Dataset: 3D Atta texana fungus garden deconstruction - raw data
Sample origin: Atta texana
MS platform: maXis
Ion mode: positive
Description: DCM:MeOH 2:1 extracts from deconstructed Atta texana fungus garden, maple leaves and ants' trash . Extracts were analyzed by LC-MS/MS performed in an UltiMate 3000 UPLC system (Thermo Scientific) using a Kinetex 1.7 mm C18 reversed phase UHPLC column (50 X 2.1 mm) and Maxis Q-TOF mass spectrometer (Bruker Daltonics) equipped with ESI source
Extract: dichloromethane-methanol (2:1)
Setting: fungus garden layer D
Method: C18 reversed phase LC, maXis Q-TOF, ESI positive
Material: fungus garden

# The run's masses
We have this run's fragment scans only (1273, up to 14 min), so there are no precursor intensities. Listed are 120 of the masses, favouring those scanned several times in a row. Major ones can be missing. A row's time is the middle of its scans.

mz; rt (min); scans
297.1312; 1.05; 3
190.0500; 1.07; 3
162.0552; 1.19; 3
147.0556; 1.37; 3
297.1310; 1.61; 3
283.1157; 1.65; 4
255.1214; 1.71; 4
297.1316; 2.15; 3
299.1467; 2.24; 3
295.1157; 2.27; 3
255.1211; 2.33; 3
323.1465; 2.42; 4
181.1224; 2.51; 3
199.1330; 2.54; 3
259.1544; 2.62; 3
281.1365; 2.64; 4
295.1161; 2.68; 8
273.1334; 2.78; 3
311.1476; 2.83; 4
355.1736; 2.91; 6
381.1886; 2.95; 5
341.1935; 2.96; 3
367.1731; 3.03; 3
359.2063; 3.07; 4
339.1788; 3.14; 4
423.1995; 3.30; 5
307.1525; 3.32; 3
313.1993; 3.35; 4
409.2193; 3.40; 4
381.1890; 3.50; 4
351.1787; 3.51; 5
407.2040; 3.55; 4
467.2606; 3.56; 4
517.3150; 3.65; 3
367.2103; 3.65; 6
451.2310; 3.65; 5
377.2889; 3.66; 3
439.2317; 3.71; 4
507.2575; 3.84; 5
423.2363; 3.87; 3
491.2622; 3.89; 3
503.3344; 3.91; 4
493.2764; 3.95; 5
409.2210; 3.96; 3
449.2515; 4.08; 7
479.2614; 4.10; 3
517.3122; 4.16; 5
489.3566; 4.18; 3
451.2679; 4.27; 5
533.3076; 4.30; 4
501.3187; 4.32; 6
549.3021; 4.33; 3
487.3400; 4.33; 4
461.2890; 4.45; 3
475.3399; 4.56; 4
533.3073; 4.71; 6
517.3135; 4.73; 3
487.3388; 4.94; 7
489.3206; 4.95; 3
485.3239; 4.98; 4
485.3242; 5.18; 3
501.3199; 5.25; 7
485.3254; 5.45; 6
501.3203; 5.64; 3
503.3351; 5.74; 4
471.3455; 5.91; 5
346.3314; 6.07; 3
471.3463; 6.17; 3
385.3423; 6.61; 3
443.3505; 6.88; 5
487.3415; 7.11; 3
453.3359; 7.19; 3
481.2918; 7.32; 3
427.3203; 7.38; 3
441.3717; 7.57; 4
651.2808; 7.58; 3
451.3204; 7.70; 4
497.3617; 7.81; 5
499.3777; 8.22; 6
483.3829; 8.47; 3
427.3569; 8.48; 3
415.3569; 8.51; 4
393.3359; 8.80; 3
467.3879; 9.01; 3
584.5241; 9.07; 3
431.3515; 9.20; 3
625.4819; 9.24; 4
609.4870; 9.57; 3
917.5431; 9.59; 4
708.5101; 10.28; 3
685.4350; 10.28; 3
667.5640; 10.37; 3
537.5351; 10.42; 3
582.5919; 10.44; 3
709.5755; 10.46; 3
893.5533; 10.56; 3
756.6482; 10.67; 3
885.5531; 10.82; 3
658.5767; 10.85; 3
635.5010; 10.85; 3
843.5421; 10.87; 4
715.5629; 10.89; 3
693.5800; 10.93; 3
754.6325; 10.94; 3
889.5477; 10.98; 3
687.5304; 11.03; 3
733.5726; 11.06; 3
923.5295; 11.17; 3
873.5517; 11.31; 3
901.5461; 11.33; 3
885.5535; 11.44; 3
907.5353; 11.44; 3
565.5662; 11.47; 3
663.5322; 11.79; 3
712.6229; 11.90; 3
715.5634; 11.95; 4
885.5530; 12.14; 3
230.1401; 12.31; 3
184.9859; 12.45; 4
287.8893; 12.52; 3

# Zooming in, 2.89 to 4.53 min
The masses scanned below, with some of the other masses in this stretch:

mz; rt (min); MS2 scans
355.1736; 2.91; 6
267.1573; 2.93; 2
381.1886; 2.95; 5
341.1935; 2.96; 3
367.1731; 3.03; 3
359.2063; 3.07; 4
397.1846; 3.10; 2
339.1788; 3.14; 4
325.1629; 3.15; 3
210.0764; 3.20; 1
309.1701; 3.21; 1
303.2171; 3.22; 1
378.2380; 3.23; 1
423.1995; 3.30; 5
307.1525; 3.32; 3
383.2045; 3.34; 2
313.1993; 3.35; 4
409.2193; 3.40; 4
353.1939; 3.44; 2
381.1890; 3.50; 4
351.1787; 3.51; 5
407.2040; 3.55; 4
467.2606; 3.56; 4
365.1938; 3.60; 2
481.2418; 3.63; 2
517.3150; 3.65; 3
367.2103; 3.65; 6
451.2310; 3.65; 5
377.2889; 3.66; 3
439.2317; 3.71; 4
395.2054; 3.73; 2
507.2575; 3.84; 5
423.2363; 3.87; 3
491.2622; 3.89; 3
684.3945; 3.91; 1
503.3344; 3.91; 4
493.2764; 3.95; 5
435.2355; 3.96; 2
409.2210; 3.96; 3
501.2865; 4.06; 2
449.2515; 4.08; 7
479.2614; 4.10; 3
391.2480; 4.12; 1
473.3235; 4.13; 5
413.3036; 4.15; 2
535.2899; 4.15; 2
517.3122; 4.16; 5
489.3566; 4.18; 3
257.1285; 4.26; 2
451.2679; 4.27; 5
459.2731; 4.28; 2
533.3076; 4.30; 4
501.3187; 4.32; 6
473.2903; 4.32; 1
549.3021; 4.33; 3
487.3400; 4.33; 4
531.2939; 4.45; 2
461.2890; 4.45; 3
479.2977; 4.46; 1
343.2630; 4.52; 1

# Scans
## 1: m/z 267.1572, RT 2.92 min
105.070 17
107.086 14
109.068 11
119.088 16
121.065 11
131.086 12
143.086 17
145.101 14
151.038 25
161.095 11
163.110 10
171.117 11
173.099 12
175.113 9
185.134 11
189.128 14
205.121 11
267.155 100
Small ions: 105.070 C8H9+. Formula: undetermined. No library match.

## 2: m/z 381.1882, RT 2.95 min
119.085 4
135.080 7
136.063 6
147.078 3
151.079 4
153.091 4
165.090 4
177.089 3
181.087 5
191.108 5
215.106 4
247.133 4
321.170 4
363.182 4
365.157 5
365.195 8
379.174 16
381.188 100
Ion formula probably C18H30NaO7+.

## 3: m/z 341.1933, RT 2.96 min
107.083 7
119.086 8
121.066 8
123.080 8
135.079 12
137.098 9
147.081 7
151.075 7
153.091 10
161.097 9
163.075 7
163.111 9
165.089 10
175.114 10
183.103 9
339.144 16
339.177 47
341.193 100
Small ions: 119.086 C9H11+. Formula: undetermined. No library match.

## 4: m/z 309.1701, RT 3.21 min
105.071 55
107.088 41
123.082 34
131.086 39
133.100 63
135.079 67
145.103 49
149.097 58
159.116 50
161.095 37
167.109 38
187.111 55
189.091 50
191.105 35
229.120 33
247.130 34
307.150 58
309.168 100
Ion formula probably C17H25O5+.

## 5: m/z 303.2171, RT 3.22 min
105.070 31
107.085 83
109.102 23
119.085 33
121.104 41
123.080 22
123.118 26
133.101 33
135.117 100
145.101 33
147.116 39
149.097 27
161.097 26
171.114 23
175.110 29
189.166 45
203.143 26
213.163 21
C16H31O5+; most likely C16H30O5 as [M+H]+. No structure assigned. This scan alone may not settle the call.
Annotated peaks: 213.163 = C16H21+ | 203.143 = C14H19O+ | 149.097 = C10H13O+ | 123.118 = C9H15+ | 123.080 = C8H11O+ | 119.085 = C9H11+ | 109.102 = C8H13+ | 107.085 = C8H11+ | 105.070 = C8H9+

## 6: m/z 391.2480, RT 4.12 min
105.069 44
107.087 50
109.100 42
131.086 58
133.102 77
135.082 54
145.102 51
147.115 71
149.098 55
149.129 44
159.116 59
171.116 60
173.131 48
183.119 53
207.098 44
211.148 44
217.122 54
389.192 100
The ion is C23H35O5+.

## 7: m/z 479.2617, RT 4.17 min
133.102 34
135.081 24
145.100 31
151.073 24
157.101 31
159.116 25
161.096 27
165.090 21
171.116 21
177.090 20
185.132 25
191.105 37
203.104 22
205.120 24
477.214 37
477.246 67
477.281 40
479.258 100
Small ions: 157.101 C12H13+, 135.081 C9H11O+. Formula: undetermined. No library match.

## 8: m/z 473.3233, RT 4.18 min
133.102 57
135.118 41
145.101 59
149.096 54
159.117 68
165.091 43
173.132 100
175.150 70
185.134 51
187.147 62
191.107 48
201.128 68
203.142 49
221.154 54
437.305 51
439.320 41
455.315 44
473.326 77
Ion formula probably C29H45O5+. This scan alone may not settle the call.
Annotated peaks: 473.326 = C29H45O5+ precursor | 455.315 = C29H43O4+ | 437.305 = C29H41O3+ | 221.154 = C14H21O2+ | 203.142 = C14H19O+ | 201.128 = C14H17O+ | 191.107 = C12H15O2+ | 187.147 = C14H19+ | 173.132 = C13H17+ | 165.091 = C10H13O2+ | 159.117 = C12H15+ | 149.096 = C10H13O+

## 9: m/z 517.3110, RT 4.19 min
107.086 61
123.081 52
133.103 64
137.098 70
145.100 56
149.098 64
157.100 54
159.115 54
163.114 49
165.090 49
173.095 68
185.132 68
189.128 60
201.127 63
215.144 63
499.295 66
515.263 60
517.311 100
Ion formula probably C28H46NaO7+. This scan alone may not settle the call.
Annotated peaks: 517.311 = C28H46NaO7+ precursor | 201.127 = C14H17O+ | 189.128 = C13H17O+ | 185.132 = C14H17+ | 165.090 = C10H13O2+ | 157.100 = C12H13+ | 107.086 = C8H11+

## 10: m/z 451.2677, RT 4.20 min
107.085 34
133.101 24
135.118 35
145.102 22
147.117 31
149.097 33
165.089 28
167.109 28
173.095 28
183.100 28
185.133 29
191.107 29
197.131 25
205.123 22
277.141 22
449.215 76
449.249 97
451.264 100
Small ions: 107.085 C8H11+. Formula: undetermined. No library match.

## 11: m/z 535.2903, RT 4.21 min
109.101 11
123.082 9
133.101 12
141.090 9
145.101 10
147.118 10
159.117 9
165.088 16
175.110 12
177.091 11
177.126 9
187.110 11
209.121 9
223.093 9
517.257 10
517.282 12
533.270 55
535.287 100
Ion formula probably C29H43O9+. This scan alone may not settle the call.

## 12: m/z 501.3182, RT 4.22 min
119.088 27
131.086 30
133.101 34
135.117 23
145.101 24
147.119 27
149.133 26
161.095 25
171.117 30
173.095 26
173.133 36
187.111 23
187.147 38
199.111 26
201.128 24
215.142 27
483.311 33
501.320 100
Ion formula probably C28H46NaO6+. This scan alone may not settle the call.
Annotated peaks: 501.320 = C28H46NaO6+ precursor | 201.128 = C14H17O+ | 199.111 = C14H15O+ | 187.111 = C13H15O+ | 173.133 = C13H17+ | 171.117 = C13H15+ | 161.095 = C11H13O+ | 149.133 = C11H17+

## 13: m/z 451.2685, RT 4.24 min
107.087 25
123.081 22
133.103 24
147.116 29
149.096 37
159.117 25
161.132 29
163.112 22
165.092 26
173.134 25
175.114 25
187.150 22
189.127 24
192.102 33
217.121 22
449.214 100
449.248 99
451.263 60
Small ions: 163.112 C11H15O+, 161.132 C12H17+, 159.117 C12H15+, 149.096 C10H13O+. Formula: undetermined. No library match.

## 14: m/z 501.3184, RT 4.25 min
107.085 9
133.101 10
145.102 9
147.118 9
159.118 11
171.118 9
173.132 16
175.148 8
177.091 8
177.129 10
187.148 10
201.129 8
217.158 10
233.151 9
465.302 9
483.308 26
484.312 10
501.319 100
Ion formula probably C28H46NaO6+. This scan alone may not settle the call.
Annotated peaks: 501.319 = C28H46NaO6+ precursor | 483.308 = C28H44NaO5+ | 233.151 = C13H22NaO2+ | 217.158 = C15H21O+ | 187.148 = C14H19+ | 177.091 = C11H13O2+ | 175.148 = C13H19+ | 173.132 = C13H17+ | 107.085 = C8H11+

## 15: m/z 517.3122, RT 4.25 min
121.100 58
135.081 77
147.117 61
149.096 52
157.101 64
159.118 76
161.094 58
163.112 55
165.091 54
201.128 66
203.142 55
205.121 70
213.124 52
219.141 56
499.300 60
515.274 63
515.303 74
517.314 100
Ion formula probably C28H46NaO7+.
Annotated peaks: 517.314 = C28H46NaO7+ precursor | 499.300 = C28H44NaO6+ | 213.124 = C13H18NaO+ | 205.121 = C13H17O2+ | 203.142 = C14H19O+ | 201.128 = C14H17O+ | 165.091 = C10H13O2+ | 163.112 = C11H15O+ | 161.094 = C9H14NaO+ | 157.101 = C12H13+ | 149.096 = C10H13O+

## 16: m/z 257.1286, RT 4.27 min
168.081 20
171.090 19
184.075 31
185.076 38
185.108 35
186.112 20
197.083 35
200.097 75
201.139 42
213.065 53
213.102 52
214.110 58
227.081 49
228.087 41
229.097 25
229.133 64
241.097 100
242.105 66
Mass differences fit CO to 229.133, C2H4 to 229.097. Formula: undetermined. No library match.

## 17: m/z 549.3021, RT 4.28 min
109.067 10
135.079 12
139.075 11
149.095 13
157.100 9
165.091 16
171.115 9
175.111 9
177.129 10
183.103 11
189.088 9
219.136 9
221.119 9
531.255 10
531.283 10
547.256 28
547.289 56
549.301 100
Ion formula probably C28H46NaO9+. Another ion of the same compound would help confirm this.

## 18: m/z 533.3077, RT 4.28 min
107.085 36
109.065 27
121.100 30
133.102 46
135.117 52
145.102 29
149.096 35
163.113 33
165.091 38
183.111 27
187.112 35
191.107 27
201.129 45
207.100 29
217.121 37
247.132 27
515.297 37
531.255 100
Ion formula probably C28H46NaO8+. This scan alone may not settle the call.
Annotated peaks: 515.297 = C28H44NaO7+ | 247.132 = C15H19O3+ | 217.121 = C14H17O2+ | 207.100 = C12H15O3+ | 191.107 = C12H15O2+ | 187.112 = C13H15O+ | 165.091 = C10H13O2+ | 149.096 = C10H13O+ | 109.065 = C7H9O+ | 107.085 = C8H11+

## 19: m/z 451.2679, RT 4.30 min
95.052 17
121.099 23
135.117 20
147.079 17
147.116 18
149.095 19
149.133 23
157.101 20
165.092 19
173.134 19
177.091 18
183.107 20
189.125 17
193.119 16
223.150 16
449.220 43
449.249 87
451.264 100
Small ions: 157.101 C12H13+, 149.133 C11H17+. Formula: undetermined. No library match.

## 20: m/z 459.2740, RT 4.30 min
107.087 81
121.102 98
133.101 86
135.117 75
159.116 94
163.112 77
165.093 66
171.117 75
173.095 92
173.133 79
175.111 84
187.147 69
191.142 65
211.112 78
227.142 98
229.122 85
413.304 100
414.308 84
Ion formula probably C27H39O6+.
Annotated peaks: 229.122 = C15H17O2+ | 227.142 = C16H19O+ | 211.112 = C15H15O+ | 191.142 = C13H19O+ | 175.111 = C12H15O+ | 173.095 = C12H13O+ | 171.117 = C13H15+ | 163.112 = C11H15O+ | 159.116 = C12H15+

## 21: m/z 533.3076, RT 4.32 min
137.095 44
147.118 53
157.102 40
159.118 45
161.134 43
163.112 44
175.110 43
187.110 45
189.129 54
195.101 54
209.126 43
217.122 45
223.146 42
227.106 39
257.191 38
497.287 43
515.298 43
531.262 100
Ion formula probably C28H46NaO8+. This scan alone may not settle the call.

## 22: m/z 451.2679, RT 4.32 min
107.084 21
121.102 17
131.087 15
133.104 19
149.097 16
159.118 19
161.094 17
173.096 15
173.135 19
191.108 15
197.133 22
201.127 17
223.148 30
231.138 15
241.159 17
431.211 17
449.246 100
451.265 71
Formula: undetermined. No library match.

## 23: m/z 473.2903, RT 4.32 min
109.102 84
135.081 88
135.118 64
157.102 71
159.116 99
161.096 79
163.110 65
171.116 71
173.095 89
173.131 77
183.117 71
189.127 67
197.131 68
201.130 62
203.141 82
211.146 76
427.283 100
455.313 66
Ion formula probably C28H41O6+.

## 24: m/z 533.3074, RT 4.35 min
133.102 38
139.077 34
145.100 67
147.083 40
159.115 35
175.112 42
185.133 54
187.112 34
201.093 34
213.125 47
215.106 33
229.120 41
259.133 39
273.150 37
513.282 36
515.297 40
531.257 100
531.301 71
Ion formula probably C28H46NaO8+. This scan alone may not settle the call.

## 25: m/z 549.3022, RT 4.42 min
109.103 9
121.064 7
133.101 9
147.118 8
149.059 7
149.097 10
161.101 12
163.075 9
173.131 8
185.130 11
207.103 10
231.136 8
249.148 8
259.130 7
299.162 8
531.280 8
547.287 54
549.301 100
Ion formula probably C28H46NaO9+.
Annotated peaks: 549.301 = C28H46NaO9+ precursor | 259.130 = C14H20NaO3+ | 249.148 = C15H21O3+ | 231.136 = C13H20NaO2+ | 173.131 = C13H17+ | 163.075 = C10H11O2+ | 149.097 = C10H13O+ | 149.059 = C9H9O2+ | 121.064 = C8H9O+
Ranked candidates for C28H46O9 [M+Na]+: Butyrolactol A, CC(CC=CC=CCCC=CC=CCCC(C)(C)C)C(O)C(O)C(O)C(O)C(O)C1OC(=O)C(O)C1O: 0.20 | other: 0.80

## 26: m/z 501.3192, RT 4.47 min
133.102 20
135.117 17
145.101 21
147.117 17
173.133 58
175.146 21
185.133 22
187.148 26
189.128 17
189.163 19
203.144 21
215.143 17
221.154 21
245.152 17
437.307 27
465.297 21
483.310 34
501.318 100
C30H45O6+; most likely C30H44O6 as [M+H]+. No structure assigned. This scan alone may not settle the call.
Annotated peaks: 501.318 = C30H45O6+ precursor | 483.310 = C30H43O5+ | 465.297 = C30H41O4+ | 437.307 = C29H41O3+ | 245.152 = C16H21O2+ | 221.154 = C14H21O2+ | 215.143 = C15H19O+ | 203.144 = C14H19O+ | 189.163 = C14H21+ | 189.128 = C13H17O+ | 187.148 = C14H19+ | 185.133 = C14H17+ | 173.133 = C13H17+

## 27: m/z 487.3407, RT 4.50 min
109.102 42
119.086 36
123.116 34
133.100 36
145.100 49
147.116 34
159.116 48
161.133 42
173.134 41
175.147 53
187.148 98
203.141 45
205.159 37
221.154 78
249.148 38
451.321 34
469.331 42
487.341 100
Ion formula probably C30H47O5+.
Annotated peaks: 487.341 = C30H47O5+ precursor | 469.331 = C30H45O4+ | 451.321 = C30H43O3+ | 249.148 = C15H21O3+ | 221.154 = C14H21O2+ | 205.159 = C14H21O+ | 187.148 = C14H19+ | 175.147 = C13H19+ | 161.133 = C12H17+ | 123.116 = C9H15+ | 119.086 = C9H11+ | 109.102 = C8H13+

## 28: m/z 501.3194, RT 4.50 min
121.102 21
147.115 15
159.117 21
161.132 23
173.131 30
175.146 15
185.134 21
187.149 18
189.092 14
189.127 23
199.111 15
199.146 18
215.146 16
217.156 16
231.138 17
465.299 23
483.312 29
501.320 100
The ion is C30H45O6+.
Annotated peaks: 501.320 = C30H45O6+ precursor | 483.312 = C30H43O5+ | 465.299 = C30H41O4+ | 231.138 = C15H19O2+ | 199.111 = C14H15O+ | 189.127 = C13H17O+ | 173.131 = C13H17+ | 161.132 = C12H17+ | 159.117 = C12H15+

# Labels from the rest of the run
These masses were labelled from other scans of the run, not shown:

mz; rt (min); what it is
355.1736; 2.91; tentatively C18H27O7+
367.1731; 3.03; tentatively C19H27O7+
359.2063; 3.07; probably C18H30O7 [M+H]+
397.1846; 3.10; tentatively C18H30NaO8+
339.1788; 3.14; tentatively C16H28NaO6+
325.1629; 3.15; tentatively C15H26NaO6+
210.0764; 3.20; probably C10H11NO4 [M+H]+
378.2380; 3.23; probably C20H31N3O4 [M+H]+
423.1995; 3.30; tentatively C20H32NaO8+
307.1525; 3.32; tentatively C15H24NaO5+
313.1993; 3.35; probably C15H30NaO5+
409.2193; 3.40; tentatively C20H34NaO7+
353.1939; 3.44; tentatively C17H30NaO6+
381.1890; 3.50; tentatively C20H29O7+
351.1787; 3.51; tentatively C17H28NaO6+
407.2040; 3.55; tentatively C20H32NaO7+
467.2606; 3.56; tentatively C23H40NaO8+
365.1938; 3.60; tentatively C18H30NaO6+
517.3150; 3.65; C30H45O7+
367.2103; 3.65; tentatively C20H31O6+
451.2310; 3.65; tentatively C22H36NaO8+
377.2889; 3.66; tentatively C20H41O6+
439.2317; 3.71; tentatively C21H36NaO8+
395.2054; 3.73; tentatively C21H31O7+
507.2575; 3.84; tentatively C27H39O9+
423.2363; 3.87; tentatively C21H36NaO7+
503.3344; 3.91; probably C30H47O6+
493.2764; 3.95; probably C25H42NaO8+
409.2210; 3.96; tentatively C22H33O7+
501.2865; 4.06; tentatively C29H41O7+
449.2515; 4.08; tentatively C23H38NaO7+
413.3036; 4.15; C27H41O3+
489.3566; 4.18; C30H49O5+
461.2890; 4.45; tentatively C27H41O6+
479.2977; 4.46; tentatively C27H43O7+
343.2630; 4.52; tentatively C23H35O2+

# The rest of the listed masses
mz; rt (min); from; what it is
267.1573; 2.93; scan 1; not assigned
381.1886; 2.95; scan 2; tentatively C18H30NaO7+
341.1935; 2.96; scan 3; not assigned
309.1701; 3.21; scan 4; tentatively C17H25O5+
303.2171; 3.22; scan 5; probably C16H30O5 [M+H]+
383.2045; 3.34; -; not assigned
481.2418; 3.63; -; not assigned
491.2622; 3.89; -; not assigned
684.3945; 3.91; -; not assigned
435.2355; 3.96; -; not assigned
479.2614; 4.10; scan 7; not assigned
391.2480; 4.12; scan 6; probably C23H35O5+
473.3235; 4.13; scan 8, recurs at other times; tentatively C29H45O5+ (perhaps background, or a peak's tail)
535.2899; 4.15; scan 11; tentatively C29H43O9+
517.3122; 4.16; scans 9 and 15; tentatively C28H46NaO7+
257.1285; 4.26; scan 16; not assigned
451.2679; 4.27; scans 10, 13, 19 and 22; not assigned
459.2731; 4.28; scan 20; tentatively C27H39O6+
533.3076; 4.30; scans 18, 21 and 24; tentatively C28H46NaO8+
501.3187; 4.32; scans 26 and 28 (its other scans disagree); probably C30H44O6 [M+H]+
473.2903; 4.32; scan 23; tentatively C28H41O6+
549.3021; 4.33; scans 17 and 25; tentatively C28H46NaO9+
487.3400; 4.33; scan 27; tentatively C30H47O5+
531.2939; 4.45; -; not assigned